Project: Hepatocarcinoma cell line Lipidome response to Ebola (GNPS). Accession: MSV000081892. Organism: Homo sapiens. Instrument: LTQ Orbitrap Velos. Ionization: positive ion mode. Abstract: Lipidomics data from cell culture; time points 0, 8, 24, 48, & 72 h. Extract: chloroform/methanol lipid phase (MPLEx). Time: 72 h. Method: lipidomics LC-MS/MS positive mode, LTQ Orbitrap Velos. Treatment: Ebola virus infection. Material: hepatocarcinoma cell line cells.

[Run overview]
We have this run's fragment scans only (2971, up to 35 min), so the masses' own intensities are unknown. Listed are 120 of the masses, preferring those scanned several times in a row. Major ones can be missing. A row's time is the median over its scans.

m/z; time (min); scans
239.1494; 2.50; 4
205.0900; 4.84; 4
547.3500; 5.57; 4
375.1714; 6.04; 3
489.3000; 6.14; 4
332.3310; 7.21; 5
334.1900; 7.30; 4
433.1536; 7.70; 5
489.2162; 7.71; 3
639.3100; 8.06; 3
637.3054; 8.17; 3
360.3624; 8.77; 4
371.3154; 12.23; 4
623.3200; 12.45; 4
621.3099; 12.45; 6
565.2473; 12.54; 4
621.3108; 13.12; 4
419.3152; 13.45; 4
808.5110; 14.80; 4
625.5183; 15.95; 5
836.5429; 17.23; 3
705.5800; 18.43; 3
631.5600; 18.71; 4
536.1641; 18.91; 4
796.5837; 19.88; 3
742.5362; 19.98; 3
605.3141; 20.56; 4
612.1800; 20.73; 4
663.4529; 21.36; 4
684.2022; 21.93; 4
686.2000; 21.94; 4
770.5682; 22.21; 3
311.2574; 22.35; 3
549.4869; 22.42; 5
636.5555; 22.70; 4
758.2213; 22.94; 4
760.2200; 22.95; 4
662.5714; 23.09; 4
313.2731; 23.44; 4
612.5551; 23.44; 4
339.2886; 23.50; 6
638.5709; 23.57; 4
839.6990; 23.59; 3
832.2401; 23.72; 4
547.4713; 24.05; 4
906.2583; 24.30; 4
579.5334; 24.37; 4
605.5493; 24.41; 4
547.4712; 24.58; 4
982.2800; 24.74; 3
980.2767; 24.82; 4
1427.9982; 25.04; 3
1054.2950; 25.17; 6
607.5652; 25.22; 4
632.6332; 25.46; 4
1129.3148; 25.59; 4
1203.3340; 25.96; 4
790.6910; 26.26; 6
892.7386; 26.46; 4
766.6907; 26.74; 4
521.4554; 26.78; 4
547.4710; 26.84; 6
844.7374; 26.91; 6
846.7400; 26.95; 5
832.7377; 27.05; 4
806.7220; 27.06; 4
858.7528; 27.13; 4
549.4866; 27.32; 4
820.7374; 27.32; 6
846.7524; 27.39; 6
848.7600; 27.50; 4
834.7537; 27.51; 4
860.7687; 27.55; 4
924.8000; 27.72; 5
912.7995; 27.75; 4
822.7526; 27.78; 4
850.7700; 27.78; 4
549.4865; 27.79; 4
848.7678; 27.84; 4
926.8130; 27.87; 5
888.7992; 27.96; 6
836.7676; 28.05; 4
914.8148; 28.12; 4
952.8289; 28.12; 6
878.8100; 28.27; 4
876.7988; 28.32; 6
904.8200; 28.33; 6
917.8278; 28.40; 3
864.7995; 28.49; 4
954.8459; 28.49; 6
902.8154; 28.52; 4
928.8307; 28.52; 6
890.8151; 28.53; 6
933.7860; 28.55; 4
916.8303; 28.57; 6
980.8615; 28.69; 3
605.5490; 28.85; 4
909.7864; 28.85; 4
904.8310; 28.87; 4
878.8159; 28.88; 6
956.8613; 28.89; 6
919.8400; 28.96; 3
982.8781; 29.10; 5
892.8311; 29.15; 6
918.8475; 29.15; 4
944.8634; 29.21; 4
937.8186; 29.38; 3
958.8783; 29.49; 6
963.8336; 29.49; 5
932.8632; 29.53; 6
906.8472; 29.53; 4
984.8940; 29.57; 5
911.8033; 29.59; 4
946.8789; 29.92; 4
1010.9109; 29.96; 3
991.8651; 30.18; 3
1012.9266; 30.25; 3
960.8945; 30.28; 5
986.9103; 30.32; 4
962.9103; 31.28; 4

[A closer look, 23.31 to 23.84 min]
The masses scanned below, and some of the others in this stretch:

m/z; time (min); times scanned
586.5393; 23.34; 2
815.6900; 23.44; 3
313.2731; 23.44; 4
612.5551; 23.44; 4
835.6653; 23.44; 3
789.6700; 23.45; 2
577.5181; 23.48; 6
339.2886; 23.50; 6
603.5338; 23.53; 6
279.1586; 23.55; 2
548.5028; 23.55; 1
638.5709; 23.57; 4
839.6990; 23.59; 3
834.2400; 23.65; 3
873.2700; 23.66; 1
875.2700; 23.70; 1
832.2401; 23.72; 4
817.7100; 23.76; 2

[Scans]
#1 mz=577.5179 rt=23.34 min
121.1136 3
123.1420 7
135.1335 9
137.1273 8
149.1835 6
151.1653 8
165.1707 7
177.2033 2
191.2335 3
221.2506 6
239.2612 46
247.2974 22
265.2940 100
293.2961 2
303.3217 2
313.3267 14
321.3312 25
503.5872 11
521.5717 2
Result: Best ion formula, uncertain: C37H69O4+. A better scan would help confirm this. Some main peaks are unassigned, so the spectrum may be mixed.

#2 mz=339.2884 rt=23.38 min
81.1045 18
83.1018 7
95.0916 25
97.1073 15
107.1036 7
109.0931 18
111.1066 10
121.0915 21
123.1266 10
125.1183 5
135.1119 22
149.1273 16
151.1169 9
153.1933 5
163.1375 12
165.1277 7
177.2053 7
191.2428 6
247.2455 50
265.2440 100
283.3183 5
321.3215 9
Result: The ion is C21H39O3+. A better scan would help confirm this. Some main peaks are unassigned, so the spectrum may be mixed.

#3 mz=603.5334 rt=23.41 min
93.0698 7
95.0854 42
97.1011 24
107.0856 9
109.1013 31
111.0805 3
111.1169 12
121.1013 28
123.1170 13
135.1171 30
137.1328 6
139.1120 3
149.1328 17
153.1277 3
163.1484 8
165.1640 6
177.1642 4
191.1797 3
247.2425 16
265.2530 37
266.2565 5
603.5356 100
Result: Ion C39H71O4+, likely [M+H-H2O]+ of C39H72O5; structure open.
Fragment ions:
  603.5356 = precursor
  265.2530 = C18H33O+
  247.2425 = C18H31+
  191.1797 = C14H23+
  177.1642 = C13H21+
  165.1640 = C12H21+
  163.1484 = C12H19+
  153.1277 = C10H17O+
  149.1328 = C11H17+
  139.1120 = C9H15O+
  137.1328 = C10H17+
  135.1171 = C10H15+
  123.1170 = C9H15+
  121.1013 = C9H13+
  111.1169 = C8H15+
  111.0805 = C7H11O+
  109.1013 = C8H13+
  107.0856 = C8H11+
  97.1011 = C7H13+
  95.0854 = C7H11+
  93.0698 = C7H9+

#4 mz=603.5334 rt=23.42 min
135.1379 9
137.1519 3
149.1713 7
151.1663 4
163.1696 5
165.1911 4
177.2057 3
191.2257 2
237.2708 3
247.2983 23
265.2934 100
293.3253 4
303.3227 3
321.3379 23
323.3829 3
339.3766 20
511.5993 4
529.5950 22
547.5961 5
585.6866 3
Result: Best ion formula, uncertain: C39H71O4+. A better scan would help confirm this. Some main peaks are unassigned, so the spectrum may be mixed.

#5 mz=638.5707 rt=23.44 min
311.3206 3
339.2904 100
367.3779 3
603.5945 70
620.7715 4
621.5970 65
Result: Ion C39H76NO5+, likely [M+NH4]+ of C39H72O5; structure open. Some main peaks are unassigned, so the spectrum may be mixed.

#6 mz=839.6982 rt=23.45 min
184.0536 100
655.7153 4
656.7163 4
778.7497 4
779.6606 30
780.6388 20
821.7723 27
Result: The ion is C49H96N2O6P+. A better scan would help confirm this.

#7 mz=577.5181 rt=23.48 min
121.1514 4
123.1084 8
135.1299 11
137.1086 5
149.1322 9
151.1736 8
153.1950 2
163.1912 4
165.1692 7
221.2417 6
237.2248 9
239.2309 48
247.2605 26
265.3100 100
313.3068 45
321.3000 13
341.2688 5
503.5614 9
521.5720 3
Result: Best ion formula, uncertain: C37H69O4+. Some main peaks are unassigned, so the spectrum may be mixed.

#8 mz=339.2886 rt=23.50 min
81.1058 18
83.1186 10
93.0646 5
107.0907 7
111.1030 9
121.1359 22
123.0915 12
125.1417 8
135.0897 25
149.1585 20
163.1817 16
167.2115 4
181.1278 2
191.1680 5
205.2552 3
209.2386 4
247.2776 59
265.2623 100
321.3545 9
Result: Best ion formula, uncertain: C21H39O3+. A better scan would help confirm this. Some main peaks are unassigned, so the spectrum may be mixed.

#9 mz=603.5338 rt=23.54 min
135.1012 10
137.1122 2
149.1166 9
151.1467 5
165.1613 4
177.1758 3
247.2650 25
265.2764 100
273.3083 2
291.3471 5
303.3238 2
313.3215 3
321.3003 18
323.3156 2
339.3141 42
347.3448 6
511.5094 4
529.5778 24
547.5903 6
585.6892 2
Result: Best ion formula, uncertain: C39H71O4+. Some main peaks are unassigned, so the spectrum may be mixed.

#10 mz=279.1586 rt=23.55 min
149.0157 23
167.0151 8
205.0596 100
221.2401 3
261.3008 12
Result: The ion is C16H23O4+. A better scan would help confirm this. Some main peaks are unassigned, so the spectrum may be mixed.

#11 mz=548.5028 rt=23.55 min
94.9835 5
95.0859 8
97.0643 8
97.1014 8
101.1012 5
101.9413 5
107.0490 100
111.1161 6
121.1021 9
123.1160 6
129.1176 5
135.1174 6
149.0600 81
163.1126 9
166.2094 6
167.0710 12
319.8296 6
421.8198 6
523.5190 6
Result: Likely Irganox 1076, CCCCCCCCCCCCCCCCCCOC(=O)CCc1cc(C(C)(C)C)c(O)c(C(C)(C)C)c1 or a close isomer (C35H62O3, [M+NH4]+). Likely class: Fatty Acyls.
Fragment ions:
  167.0710 = C9H11O3+
  163.1126 = C11H15O+
  149.0600 = C9H9O2+
  135.1174 = C10H15+
  123.1160 = C9H15+
  121.1021 = C9H13+
  111.1161 = C8H15+
  107.0490 = C7H7O+
  97.1014 = C7H13+
  97.0643 = C6H9O+
  95.0859 = C7H11+

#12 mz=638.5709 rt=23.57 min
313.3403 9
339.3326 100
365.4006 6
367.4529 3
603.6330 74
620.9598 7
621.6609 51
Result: The ion is C39H76NO5+. A better scan would help confirm this. Some main peaks are unassigned, so the spectrum may be mixed.

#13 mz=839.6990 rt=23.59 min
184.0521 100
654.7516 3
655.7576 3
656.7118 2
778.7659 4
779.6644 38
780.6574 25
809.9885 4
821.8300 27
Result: Ion C49H96N2O6P+, likely [M+H]+ of C49H95N2O6P; structure open. A better scan would help confirm this.

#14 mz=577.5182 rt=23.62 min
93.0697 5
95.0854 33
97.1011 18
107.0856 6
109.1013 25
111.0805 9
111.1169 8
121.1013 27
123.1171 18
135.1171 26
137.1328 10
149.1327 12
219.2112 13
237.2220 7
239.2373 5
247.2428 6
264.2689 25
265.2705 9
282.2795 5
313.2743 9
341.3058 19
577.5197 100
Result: Ion C37H69O4+, likely [M+H-H2O]+ of C37H70O5; structure open.
Fragment ions:
  577.5197 = precursor
  341.3058 = C21H41O3+
  313.2743 = C19H37O3+
  247.2428 = C18H31+
  239.2373 = C16H31O+
  237.2220 = C16H29O+
  219.2112 = C16H27+
  149.1327 = C11H17+
  137.1328 = C10H17+
  135.1171 = C10H15+
  123.1171 = C9H15+
  121.1013 = C9H13+
  111.1169 = C8H15+
  111.0805 = C7H11O+
  109.1013 = C8H13+
  107.0856 = C8H11+
  97.1011 = C7H13+
  95.0854 = C7H11+
  93.0697 = C7H9+

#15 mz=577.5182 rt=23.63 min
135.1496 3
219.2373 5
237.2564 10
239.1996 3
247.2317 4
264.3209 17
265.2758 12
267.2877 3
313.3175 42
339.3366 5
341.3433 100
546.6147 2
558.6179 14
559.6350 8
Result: Best ion formula, uncertain: C37H69O4+.

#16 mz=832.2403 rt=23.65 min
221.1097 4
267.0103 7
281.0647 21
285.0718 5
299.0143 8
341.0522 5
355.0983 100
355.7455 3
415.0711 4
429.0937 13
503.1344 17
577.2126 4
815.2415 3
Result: Likely siloxane background ion. A better scan would help confirm this.

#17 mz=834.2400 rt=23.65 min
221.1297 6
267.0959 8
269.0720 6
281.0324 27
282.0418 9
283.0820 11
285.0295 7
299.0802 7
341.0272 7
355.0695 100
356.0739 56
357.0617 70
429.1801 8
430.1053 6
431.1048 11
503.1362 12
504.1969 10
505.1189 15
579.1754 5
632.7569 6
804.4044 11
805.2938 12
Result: Likely siloxane background ion. A better scan would help confirm this.

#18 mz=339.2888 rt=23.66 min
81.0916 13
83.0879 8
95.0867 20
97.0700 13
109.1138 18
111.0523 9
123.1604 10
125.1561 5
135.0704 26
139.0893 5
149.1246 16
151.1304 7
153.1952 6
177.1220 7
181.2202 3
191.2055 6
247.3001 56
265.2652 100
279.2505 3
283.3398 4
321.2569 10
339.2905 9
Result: The ion is C21H39O3+. A better scan would help confirm this. Some main peaks are unassigned, so the spectrum may be mixed.

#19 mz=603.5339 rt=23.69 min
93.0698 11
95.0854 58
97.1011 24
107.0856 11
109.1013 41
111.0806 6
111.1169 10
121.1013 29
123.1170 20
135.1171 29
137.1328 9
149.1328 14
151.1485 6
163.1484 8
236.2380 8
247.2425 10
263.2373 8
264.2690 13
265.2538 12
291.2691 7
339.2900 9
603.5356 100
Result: Ion C39H71O4+, likely [M+H-H2O]+ of C39H72O5; structure open.
Fragment ions:
  603.5356 = precursor
  339.2900 = C21H39O3+
  291.2691 = C20H35O+
  265.2538 = C18H33O+
  263.2373 = C18H31O+
  247.2425 = C18H31+
  163.1484 = C12H19+
  151.1485 = C11H19+
  149.1328 = C11H17+
  137.1328 = C10H17+
  135.1171 = C10H15+
  123.1170 = C9H15+
  121.1013 = C9H13+
  111.1169 = C8H15+
  111.0806 = C7H11O+
  109.1013 = C8H13+
  107.0856 = C8H11+
  97.1011 = C7H13+
  95.0854 = C7H11+
  93.0698 = C7H9+

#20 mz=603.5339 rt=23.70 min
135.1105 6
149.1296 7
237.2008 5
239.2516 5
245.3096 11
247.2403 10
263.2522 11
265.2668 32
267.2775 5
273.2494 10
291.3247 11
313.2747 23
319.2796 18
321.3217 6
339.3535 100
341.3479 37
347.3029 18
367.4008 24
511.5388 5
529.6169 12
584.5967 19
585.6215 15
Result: The ion is C39H71O4+. A better scan would help confirm this. Some main peaks are unassigned, so the spectrum may be mixed.

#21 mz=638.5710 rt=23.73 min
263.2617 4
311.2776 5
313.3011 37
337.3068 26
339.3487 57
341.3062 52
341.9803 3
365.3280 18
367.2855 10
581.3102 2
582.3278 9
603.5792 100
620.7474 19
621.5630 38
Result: Best ion formula, uncertain: C39H76NO5+.

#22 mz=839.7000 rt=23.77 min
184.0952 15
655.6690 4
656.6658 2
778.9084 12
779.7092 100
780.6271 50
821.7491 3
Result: Best ion formula, uncertain: C49H96N2O6P+. A better scan would help confirm this.

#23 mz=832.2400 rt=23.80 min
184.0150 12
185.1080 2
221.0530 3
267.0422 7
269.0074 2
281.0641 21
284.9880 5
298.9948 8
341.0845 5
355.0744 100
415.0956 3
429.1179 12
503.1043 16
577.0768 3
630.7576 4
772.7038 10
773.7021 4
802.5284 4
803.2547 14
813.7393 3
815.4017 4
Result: Likely siloxane background ion. A better scan would help confirm this.

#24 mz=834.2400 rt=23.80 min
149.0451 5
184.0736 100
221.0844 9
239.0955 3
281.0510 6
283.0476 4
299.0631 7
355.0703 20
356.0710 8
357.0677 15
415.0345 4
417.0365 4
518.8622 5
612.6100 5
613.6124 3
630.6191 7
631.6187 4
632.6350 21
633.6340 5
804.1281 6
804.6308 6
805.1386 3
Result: Likely siloxane background ion. A better scan would help confirm this.

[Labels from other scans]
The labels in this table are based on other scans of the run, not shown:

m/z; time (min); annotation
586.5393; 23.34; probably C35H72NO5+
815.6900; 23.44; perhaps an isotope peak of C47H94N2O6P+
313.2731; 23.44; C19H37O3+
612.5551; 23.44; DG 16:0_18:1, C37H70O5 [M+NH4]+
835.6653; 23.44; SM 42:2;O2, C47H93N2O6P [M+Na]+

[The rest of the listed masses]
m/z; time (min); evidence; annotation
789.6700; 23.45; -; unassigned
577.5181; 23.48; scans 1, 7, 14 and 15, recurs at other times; probably C37H70O5 [M+H-H2O]+ (perhaps background, or a peak's tail)
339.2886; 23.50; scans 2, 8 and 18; probably C21H39O3+ (the spectrum may be mixed)
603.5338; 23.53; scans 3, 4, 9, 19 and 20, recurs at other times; probably C39H72O5 [M+H-H2O]+ (perhaps background, or a peak's tail)
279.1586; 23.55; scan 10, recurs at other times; probably C16H23O4+ (the spectrum may be mixed) (perhaps background, or a peak's tail)
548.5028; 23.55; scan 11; likely Irganox 1076 or an isomer, C35H62O3 [M+NH4]+, usually a lab contaminant
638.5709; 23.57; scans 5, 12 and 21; probably C39H72O5 [M+NH4]+ (the spectrum may be mixed)
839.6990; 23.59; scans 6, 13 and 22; probably C49H95N2O6P [M+H]+
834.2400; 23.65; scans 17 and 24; probably a siloxane background ion
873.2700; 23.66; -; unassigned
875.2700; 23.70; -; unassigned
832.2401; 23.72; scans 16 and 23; probably a siloxane background ion
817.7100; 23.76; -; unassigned